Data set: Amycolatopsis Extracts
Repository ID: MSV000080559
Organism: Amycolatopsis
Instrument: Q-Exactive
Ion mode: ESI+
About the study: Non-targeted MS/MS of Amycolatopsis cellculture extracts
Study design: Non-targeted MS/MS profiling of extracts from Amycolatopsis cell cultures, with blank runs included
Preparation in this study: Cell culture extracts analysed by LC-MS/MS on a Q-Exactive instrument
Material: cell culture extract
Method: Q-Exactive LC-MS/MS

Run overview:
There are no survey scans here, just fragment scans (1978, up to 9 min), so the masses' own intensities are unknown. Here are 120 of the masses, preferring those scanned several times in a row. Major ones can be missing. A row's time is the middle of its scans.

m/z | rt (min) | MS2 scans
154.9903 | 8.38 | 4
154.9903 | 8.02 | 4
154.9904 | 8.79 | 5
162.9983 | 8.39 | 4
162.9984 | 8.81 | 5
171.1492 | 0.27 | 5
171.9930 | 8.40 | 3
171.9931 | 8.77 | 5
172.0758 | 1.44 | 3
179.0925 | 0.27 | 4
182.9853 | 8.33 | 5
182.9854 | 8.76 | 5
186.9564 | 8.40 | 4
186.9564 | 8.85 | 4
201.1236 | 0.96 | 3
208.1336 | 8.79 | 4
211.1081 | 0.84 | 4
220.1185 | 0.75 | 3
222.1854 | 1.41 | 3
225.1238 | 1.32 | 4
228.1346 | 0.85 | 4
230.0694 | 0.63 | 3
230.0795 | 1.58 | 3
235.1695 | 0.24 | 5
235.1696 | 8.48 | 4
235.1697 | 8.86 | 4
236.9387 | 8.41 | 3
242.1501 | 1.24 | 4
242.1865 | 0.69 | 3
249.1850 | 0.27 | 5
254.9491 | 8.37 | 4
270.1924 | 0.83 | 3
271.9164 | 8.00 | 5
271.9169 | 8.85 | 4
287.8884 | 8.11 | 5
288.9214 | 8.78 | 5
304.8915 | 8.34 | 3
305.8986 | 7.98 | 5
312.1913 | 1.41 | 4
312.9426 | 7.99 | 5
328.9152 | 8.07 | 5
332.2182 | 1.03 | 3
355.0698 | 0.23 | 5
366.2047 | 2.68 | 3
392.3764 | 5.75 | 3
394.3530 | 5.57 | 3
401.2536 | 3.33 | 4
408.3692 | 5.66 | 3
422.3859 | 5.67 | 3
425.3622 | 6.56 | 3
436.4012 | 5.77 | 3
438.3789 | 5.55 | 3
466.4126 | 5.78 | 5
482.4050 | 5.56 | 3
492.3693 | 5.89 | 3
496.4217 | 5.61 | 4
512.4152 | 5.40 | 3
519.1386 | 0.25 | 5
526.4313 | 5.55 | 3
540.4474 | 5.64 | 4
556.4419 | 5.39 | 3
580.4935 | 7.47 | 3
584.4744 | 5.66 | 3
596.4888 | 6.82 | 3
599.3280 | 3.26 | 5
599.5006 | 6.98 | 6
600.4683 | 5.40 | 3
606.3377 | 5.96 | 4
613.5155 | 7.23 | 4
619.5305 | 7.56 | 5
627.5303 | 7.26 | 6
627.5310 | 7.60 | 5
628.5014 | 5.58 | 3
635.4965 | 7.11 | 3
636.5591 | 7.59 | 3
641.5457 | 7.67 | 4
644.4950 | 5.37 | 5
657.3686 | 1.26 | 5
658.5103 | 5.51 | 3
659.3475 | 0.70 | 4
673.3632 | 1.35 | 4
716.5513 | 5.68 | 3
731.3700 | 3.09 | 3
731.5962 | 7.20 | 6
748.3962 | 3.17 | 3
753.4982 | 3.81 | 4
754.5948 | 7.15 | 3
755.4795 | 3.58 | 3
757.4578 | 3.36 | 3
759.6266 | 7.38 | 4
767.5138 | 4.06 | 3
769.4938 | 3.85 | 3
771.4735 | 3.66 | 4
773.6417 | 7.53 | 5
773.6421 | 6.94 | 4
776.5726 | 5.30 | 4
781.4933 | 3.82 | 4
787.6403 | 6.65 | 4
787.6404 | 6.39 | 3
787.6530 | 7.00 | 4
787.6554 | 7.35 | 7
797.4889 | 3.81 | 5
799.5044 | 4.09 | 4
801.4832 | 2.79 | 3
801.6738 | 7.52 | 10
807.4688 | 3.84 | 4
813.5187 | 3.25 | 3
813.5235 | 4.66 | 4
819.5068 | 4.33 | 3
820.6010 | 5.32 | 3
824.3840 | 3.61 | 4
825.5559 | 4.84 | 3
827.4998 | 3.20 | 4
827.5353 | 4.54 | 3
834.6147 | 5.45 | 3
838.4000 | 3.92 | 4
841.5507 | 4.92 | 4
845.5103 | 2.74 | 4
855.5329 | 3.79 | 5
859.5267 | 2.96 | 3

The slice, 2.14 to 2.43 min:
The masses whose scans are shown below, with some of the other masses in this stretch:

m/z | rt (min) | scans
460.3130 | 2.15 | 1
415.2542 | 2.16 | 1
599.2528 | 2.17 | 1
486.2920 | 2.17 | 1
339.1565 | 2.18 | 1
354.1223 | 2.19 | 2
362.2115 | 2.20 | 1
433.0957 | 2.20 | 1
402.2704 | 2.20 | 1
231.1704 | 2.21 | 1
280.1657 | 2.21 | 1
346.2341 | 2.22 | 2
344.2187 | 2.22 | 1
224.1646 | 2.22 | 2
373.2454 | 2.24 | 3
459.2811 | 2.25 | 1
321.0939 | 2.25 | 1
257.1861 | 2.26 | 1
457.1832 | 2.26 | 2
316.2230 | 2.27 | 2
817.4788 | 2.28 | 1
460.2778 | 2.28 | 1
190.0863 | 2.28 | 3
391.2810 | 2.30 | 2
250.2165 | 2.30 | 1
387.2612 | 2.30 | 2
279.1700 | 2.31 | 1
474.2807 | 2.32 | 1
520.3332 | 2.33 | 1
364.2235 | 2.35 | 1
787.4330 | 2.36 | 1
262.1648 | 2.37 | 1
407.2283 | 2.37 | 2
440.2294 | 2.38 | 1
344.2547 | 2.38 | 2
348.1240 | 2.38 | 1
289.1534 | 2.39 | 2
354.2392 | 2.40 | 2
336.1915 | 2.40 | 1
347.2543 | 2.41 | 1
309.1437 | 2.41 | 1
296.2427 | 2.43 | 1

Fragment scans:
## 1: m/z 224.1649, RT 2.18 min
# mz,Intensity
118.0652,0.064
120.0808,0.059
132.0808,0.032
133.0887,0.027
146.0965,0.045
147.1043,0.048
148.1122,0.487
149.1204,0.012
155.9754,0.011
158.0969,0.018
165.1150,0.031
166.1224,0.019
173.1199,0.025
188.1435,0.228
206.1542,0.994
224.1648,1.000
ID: Ion C13H22NO2+, likely [M+H]+ of C13H21NO2; structure open. Class: Benzene and substituted derivatives.
Possible structures for C13H21NO2 [M+H]+ (probability):
  1-[N-(2-hydroxypropyl)-4-methylanilino]propan-2-ol, Cc1ccc(N(CC(C)O)CC(C)O)cc1, p=34%
  1-[N-(2-hydroxypropyl)-3-methylanilino]propan-2-ol, Cc1cccc(N(CC(C)O)CC(C)O)c1, p=15%
  1-[N-(2-hydroxypropyl)-2-methylanilino]propan-2-ol, Cc1ccccc1N(CC(C)O)CC(C)O, p=6%
  other, p=45%
Fragment ions:
  118.0652 C8H8N+
  120.0808 C8H10N+
  146.0965 C10H12N+
  148.1122 C10H14N+
  188.1435 C13H18N+
  206.1542 C13H20NO+
  224.1648 C13H22NO2+ precursor

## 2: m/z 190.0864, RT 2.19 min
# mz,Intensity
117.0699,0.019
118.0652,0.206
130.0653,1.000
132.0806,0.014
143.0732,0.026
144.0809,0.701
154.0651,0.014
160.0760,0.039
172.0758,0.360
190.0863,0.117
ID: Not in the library, but it fragments like Indolelactic acid (O=C(O)C(O)Cc1c[nH]c2ccccc12) offset by -15.9949 = -O. 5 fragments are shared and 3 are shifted. Likely C11H11NO2, observed as [M+H]+. Treat the relationship as a lead only.
Fragment ions:
  117.0699 C9H9+
  118.0652 C8H8N+
  130.0653 C9H8N+
  132.0806 C9H10N+
  144.0809 C10H10N+
  154.0651 C11H8N+
  160.0760 C10H10NO+
  172.0758 C11H10NO+
  190.0863 C11H12NO2+ precursor

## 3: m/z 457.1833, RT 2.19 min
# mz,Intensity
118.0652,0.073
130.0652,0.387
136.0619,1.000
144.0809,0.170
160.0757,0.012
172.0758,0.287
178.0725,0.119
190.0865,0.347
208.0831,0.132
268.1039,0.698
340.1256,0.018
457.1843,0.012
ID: Ion C21H25N6O6+, likely [M+H]+ of C21H24N6O6; structure open. Class: Purine nucleosides.
Possible structures for C21H24N6O6 [M+H]+ (probability):
  OCC(O)C(Nc1ncnc2c1ncn2C1OC(CO)C(O)C1O)c1c[nH]c2ccccc12 (in silico), p=13%
  other, p=87%
Fragment ions:
  118.0652 C8H8N+
  130.0652 C9H8N+
  136.0619 C5H6N5+
  144.0809 C10H10N+
  172.0758 C11H10NO+
  178.0725 C7H8N5O+
  190.0865 C11H12NO2+
  208.0831 C8H10N5O2+
  268.1039 C10H14N5O4+
  457.1843 C21H25N6O6+ precursor

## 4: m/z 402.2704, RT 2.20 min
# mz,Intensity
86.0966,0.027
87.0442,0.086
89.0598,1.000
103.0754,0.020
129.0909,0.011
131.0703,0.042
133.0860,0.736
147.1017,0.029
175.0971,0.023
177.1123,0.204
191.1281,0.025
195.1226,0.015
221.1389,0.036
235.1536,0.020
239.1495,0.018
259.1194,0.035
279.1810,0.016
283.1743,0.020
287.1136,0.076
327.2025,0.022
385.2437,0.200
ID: Ion C17H40NO9+, likely [M+NH4]+ of C17H36O9; structure open. Class: Organooxygen compounds.
Possible structures for C17H36O9 [M+NH4]+ (probability):
  COCCOCCOCCOCCOCCOCCOCCOCCO, p=23%
  OCCOCCOCCOCCCOCCOCCOCCOCCO (in silico), p=6%
  OCCOCCOCCCOCCOCCOCCOCCOCCO (in silico), p=3%
  other, p=68%
Fragment ions:
  87.0442 C4H7O2+
  89.0598 C4H9O2+
  131.0703 C6H11O3+
  133.0860 C6H13O3+
  177.1123 C8H17O4+
  385.2437 C17H37O9+

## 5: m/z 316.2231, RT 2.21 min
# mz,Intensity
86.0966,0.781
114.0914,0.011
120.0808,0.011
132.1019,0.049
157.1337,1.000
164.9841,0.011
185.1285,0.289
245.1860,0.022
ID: Ion C15H30N3O4+, likely [M+H]+ of C15H29N3O4; structure open.
Possible structures for C15H29N3O4 [M+H]+ (probability):
  Ala-Ile-Ile, CCC(C)C(NC(=O)C(NC(=O)C(C)N)C(C)CC)C(=O)O, p=8%
  Ala-Ile-Leu, CCC(C)C(NC(=O)C(C)N)C(=O)NC(CC(C)C)C(=O)O, p=6%
  Ala-Leu-Ile, CCC(C)C(NC(=O)C(CC(C)C)NC(=O)C(C)N)C(=O)O, p=5%
  Ala-Leu-Leu, CC(C)CC(NC(=O)C(CC(C)C)NC(=O)C(C)N)C(=O)O, p=3%
  other, p=78%
Fragment ions:
  86.0966 C5H12N+
  132.1019 C6H14NO2+
  157.1337 C8H17N2O+
  185.1285 C9H17N2O2+

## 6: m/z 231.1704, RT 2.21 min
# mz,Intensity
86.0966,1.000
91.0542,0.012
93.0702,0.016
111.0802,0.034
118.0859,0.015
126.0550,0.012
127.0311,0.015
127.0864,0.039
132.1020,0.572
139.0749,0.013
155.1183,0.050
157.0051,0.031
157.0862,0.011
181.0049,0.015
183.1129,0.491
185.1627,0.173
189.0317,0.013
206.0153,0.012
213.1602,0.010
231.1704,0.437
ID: The ion is C11H23N2O3+. Class: Carboxylic acids and derivatives.
Fragment ions:
  86.0966 C5H12N+
  132.1020 C6H14NO2+
  155.1183 C8H15N2O+
  183.1129 C9H15N2O2+
  231.1704 C11H23N2O3+ precursor

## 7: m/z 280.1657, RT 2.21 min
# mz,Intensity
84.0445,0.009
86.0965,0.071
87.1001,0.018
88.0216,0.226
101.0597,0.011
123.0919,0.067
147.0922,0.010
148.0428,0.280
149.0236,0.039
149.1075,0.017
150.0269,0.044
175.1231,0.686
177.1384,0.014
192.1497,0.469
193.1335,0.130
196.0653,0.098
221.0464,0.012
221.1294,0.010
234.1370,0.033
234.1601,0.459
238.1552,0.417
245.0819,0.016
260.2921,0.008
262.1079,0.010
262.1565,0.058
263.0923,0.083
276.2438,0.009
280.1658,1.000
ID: Ion C14H22N3O3+, likely [M+H]+ of C14H21N3O3; structure open. Class: Carboxylic acids and derivatives.
Fragment ions:
  86.0965 C5H12N+
  123.0919 C7H11N2+
  149.0236 C8H5O3+
  175.1231 C11H15N2+
  192.1497 C11H18N3+
  193.1335 C11H17N2O+
  234.1601 C13H20N3O+
  238.1552 C12H20N3O2+
  262.1565 C14H20N3O2+
  280.1658 C14H22N3O3+ precursor

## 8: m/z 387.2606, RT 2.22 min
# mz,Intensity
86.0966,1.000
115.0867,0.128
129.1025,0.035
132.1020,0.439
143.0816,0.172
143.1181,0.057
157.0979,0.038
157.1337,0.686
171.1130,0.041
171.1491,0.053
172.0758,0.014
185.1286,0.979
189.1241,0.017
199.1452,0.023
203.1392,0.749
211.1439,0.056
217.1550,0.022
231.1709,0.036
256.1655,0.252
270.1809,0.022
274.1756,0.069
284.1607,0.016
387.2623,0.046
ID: Ion C18H35N4O5+, likely [M+H]+ of C18H34N4O5; structure open. Class: Polypeptides.
Possible structures for C18H34N4O5 [M+H]+ (probability):
  CCC(C)C(N)C(=O)NC(C)C(=O)NC(C)C(=O)NC(C(=O)O)C(C)CC, p=5%
  CC(C)CC(N)C(=O)NC(C)C(=O)NC(C)C(=O)NC(CC(C)C)C(=O)O (in silico), p=4%
  CC(C)CC(NC(=O)C(C)NC(=O)C(CC(C)C)NC(=O)C(C)N)C(=O)O, p=4%
  other, p=87%
Fragment ions:
  86.0966 C5H12N+
  115.0867 C5H11N2O+
  132.1020 C6H14NO2+
  143.0816 C6H11N2O2+
  143.1181 C7H15N2O+
  157.1337 C8H17N2O+
  171.1130 C8H15N2O2+
  171.1491 C9H19N2O+
  185.1286 C9H17N2O2+
  203.1392 C9H19N2O3+
  211.1439 C11H19N2O2+
  256.1655 C12H22N3O3+
  274.1756 C12H24N3O4+
  387.2623 C18H35N4O5+ precursor

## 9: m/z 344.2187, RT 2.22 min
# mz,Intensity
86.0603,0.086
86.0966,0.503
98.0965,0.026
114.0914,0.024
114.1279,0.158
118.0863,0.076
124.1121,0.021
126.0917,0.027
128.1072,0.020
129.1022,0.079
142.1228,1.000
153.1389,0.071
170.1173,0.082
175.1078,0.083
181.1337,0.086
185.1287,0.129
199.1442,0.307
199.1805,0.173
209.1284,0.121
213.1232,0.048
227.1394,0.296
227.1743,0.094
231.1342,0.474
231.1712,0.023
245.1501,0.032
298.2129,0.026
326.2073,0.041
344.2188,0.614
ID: Best ion formula, uncertain: C16H30N3O5+.
Fragment ions:
  86.0603 C4H8NO+
  86.0966 C5H12N+
  114.1279 C7H16N+
  118.0863 C5H12NO2+
  129.1022 C6H13N2O+
  142.1228 C8H16NO+
  153.1389 C9H17N2+
  170.1173 C9H16NO2+
  175.1078 C7H15N2O3+
  181.1337 C10H17N2O+
  185.1287 C9H17N2O2+
  199.1442 C10H19N2O2+
  199.1805 C11H23N2O+
  209.1284 C11H17N2O2+
  213.1232 C10H17N2O3+
  227.1394 C11H19N2O3+
  227.1743 C12H23N2O2+
  231.1342 C10H19N2O4+
  326.2073 C16H28N3O4+
  344.2188 C16H30N3O5+ precursor

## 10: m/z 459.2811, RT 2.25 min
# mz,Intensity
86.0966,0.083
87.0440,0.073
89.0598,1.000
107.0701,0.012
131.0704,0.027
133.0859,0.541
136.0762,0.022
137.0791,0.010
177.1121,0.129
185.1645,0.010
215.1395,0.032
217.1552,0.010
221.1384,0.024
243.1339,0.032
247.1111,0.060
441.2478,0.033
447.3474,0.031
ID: [M+H]+ of C20H42O11: decaethylene glycol, OCCOCCOCCOCCOCCOCCOCCOCCOCCOCCO. Class: Organooxygen compounds.
Possible structures for C20H42O11 [M+H]+ (probability):
  decaethylene glycol, OCCOCCOCCOCCOCCOCCOCCOCCOCCOCCO, p=90%
  other, p=10%
Fragment ions:
  87.0440 C4H7O2+
  89.0598 C4H9O2+ (*CCOCCO)
  133.0859 C6H13O3+ (*CCOCCOCCO)
  177.1121 C8H17O4+ (*CCOCCOCCOCCO)

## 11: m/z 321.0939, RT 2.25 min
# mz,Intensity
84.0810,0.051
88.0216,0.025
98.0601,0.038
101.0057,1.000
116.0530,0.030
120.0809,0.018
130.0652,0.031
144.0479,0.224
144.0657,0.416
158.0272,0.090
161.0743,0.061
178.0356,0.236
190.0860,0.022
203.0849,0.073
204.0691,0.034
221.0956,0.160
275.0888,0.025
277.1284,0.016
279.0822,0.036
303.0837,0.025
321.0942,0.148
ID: Ion C12H21N2O4S2+, likely [M+H]+ of C12H20N2O4S2; structure open.
Fragment ions:
  84.0810 C5H10N+
  101.0057 C4H5OS+
  144.0479 C6H10NOS+
  144.0657 C6H10NO3+
  158.0272 C6H8NO2S+
  161.0743 C6H13N2OS+
  178.0356 C6H12NOS2+
  203.0849 C8H15N2O2S+
  221.0956 C8H17N2O3S+
  321.0942 C12H21N2O4S2+ precursor

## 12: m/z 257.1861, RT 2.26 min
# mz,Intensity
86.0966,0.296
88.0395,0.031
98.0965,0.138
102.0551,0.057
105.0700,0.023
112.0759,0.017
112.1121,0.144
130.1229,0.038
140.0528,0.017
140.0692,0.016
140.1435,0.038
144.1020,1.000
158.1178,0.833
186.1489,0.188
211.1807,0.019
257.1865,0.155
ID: Ion C13H25N2O3+, likely [M+H]+ of C13H24N2O3; structure open. Class: Carboxylic acids and derivatives.
Fragment ions:
  86.0966 C5H12N+
  98.0965 C6H12N+
  102.0551 C4H8NO2+
  112.1121 C7H14N+
  144.1020 C7H14NO2+
  158.1178 C8H16NO2+
  186.1489 C10H20NO2+
  257.1865 C13H25N2O3+ precursor

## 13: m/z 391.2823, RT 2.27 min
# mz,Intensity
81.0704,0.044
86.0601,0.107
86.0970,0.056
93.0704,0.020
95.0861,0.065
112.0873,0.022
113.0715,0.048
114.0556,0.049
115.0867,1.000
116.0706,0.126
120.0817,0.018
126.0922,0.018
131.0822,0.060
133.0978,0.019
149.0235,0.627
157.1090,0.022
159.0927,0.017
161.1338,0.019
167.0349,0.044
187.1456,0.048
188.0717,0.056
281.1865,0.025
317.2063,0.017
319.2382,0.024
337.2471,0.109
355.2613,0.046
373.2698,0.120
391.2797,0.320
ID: Best ion formula, uncertain: C19H39N2O6+.
Fragment ions:
  81.0704 C6H9+
  86.0601 C4H8NO+
  86.0970 C5H12N+
  95.0861 C7H11+
  113.0715 C5H9N2O+
  114.0556 C5H8NO2+
  115.0867 C5H11N2O+
  116.0706 C5H10NO2+
  131.0822 C5H11N2O2+
  149.0235 C8H5O3+
  167.0349 C8H7O4+
  188.0717 C11H10NO2+
  337.2471 C19H33N2O3+
  355.2613 C19H35N2O4+
  373.2698 C19H37N2O5+
  391.2797 C19H39N2O6+ precursor

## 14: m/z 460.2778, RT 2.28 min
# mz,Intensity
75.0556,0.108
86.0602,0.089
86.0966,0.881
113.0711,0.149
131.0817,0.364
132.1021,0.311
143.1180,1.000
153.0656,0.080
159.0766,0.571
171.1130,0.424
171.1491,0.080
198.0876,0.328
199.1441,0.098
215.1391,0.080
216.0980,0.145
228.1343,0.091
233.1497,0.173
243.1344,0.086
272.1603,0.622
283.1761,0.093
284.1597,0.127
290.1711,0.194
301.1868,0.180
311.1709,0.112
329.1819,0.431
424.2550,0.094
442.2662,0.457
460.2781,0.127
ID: Ion C20H38N5O7+, likely [M+H]+ of C20H37N5O7; structure open.
Fragment ions:
  75.0556 C2H7N2O+
  86.0602 C4H8NO+
  86.0966 C5H12N+
  113.0711 C5H9N2O+
  131.0817 C5H11N2O2+
  132.1021 C6H14NO2+
  143.1180 C7H15N2O+
  153.0656 C7H9N2O2+
  159.0766 C6H11N2O3+
  171.1130 C8H15N2O2+
  171.1491 C9H19N2O+
  198.0876 C8H12N3O3+
  199.1441 C10H19N2O2+
  215.1391 C10H19N2O3+
  216.0980 C8H14N3O4+
  228.1343 C10H18N3O3+
  233.1497 C10H21N2O4+
  243.1344 C11H19N2O4+
  272.1603 C12H22N3O4+
  284.1597 C13H22N3O4+
  290.1711 C12H24N3O5+
  301.1868 C13H25N4O4+
  311.1709 C14H23N4O4+
  329.1819 C14H25N4O5+
  424.2550 C20H34N5O5+
  442.2662 C20H36N5O6+
  460.2781 C20H38N5O7+ precursor

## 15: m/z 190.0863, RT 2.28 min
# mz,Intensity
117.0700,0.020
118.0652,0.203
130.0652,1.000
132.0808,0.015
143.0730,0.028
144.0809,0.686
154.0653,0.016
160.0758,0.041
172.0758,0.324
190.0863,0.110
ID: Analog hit: Indolelactic acid | O=C(O)C(O)Cc1c[nH]c2ccccc12 | [M+H]+ | delta -15.9949 | -O. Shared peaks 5, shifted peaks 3. Likely C11H11NO2, observed as [M+H]+. The formula is firmer than the structure.
Fragment ions:
  117.0700 C9H9+
  118.0652 C8H8N+
  130.0652 C9H8N+
  132.0808 C9H10N+
  144.0809 C10H10N+
  154.0653 C11H8N+
  160.0758 C10H10NO+
  172.0758 C11H10NO+
  190.0863 C11H12NO2+ precursor

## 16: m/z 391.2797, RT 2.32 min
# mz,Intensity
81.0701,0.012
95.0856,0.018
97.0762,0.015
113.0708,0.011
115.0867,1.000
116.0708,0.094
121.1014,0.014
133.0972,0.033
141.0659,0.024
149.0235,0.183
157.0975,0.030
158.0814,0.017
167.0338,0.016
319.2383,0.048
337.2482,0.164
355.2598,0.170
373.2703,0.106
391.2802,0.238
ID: Best ion formula, uncertain: C19H39N2O6+.
Fragment ions:
  115.0867 C5H11N2O+
  116.0708 C5H10NO2+
  149.0235 C8H5O3+
  319.2383 C19H31N2O2+
  337.2482 C19H33N2O3+
  355.2598 C19H35N2O4+
  373.2703 C19H37N2O5+
  391.2802 C19H39N2O6+ precursor

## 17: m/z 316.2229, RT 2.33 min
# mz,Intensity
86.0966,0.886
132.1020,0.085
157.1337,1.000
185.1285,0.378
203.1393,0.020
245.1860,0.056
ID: Ion C15H30N3O4+, likely [M+H]+ of C15H29N3O4; structure open.
Possible structures for C15H29N3O4 [M+H]+ (probability):
  Ala-Ile-Ile, CCC(C)C(NC(=O)C(NC(=O)C(C)N)C(C)CC)C(=O)O, p=8%
  Ala-Ile-Leu, CCC(C)C(NC(=O)C(C)N)C(=O)NC(CC(C)C)C(=O)O, p=6%
  Ala-Leu-Ile, CCC(C)C(NC(=O)C(CC(C)C)NC(=O)C(C)N)C(=O)O, p=5%
  Ala-Leu-Leu, CC(C)CC(NC(=O)C(CC(C)C)NC(=O)C(C)N)C(=O)O, p=3%
  other, p=78%
Fragment ions:
  86.0966 C5H12N+
  132.1020 C6H14NO2+
  157.1337 C8H17N2O+
  185.1285 C9H17N2O2+
  245.1860 C12H25N2O3+

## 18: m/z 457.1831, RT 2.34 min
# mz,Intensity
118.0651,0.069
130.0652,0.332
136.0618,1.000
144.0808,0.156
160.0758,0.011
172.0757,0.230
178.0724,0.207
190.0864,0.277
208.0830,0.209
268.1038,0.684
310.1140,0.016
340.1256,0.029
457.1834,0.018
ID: Ion C21H25N6O6+, likely [M+H]+ of C21H24N6O6; structure open. Class: Purine nucleosides.
Possible structures for C21H24N6O6 [M+H]+ (probability):
  OCC(O)C(Nc1ncnc2c1ncn2C1OC(CO)C(O)C1O)c1c[nH]c2ccccc12 (in silico), p=13%
  other, p=87%
Fragment ions:
  118.0651 C8H8N+
  130.0652 C9H8N+
  136.0618 C5H6N5+
  144.0808 C10H10N+
  172.0757 C11H10NO+
  178.0724 C7H8N5O+
  190.0864 C11H12NO2+
  208.0830 C8H10N5O2+
  268.1038 C10H14N5O4+
  457.1834 C21H25N6O6+ precursor

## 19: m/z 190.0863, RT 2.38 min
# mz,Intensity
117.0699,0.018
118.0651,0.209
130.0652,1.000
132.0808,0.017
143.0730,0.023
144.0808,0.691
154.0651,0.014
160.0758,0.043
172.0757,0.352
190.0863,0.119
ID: Level 3: related to the [M+H]+ ion of Indolelactic acid, O=C(O)C(O)Cc1c[nH]c2ccccc12, with -O (-15.9949 Da). (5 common, 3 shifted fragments) Ion C11H12NO2+, neutral C11H11NO2. Treat the relationship as a lead only.
Fragment ions:
  117.0699 C9H9+
  118.0651 C8H8N+
  130.0652 C9H8N+
  132.0808 C9H10N+
  144.0808 C10H10N+
  154.0651 C11H8N+
  160.0758 C10H10NO+
  172.0757 C11H10NO+
  190.0863 C11H12NO2+ precursor

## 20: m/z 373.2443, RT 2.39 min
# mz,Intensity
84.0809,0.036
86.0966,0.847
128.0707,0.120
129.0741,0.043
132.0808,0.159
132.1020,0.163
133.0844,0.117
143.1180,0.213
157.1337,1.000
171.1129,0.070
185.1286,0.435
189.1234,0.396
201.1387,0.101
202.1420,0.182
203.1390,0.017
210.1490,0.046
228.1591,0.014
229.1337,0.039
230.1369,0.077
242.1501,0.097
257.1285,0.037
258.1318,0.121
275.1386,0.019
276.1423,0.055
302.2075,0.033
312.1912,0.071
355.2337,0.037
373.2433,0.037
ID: Ion C17H33N4O5+, likely [M+H]+ of C17H32N4O5; structure open. Class: Polypeptides.
Fragment ions:
  86.0966 C5H12N+
  128.0707 C6H10NO2+
  132.0808 C9H10N+
  132.1020 C6H14NO2+
  143.1180 C7H15N2O+
  157.1337 C8H17N2O+
  171.1129 C8H15N2O2+
  185.1286 C9H17N2O2+
  189.1234 C8H17N2O3+
  201.1387 C13H17N2+
  210.1490 C12H20NO2+
  242.1501 C11H20N3O3+
  258.1318 C10H18N4O4+•
  312.1912 C15H26N3O4+
  373.2433 C17H33N4O5+ precursor

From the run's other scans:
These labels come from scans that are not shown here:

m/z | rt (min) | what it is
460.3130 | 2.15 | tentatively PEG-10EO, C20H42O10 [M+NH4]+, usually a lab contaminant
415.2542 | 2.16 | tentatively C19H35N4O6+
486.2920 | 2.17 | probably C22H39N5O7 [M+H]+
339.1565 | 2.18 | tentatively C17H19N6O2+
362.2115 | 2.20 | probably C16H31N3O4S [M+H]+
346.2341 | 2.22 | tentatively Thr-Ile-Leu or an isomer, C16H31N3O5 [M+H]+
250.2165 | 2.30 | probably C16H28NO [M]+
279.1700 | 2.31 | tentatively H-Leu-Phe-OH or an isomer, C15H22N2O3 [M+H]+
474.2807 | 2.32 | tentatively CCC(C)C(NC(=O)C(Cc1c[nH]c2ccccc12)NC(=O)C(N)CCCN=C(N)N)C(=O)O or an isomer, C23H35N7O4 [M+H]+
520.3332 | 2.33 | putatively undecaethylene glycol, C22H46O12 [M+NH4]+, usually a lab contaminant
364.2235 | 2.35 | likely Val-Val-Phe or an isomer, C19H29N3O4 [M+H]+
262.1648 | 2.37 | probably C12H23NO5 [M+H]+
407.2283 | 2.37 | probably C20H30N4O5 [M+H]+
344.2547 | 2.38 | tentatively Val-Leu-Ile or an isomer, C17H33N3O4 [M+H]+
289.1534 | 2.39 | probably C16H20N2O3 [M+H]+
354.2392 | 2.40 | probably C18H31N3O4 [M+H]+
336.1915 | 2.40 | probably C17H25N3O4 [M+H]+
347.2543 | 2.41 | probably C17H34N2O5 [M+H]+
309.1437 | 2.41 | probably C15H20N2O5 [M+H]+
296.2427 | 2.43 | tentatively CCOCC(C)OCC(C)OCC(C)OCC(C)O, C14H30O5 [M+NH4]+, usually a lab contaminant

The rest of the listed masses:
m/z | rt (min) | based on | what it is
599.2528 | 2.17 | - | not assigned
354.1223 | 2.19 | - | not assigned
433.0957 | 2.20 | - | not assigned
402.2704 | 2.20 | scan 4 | probably C17H36O9 [M+NH4]+
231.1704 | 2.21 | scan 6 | C11H23N2O3+
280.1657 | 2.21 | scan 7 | probably C14H21N3O3 [M+H]+
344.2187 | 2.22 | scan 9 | tentatively C16H30N3O5+
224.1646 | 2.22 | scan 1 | probably C13H21NO2 [M+H]+
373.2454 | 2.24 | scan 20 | probably C17H32N4O5 [M+H]+
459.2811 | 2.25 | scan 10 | decaethylene glycol, C20H42O11 [M+H]+, usually a lab contaminant
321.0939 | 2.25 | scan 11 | probably C12H20N2O4S2 [M+H]+
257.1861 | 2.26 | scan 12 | probably C13H24N2O3 [M+H]+
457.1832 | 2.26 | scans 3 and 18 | probably C21H24N6O6 [M+H]+
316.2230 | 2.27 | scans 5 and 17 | probably C15H29N3O4 [M+H]+
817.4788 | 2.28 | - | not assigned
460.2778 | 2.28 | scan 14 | probably C20H37N5O7 [M+H]+
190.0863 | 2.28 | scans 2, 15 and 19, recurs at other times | probably C11H11NO2 [M+H]+ (perhaps background, or a peak's tail)
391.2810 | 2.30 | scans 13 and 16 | tentatively C19H39N2O6+
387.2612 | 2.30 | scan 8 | probably C18H34N4O5 [M+H]+
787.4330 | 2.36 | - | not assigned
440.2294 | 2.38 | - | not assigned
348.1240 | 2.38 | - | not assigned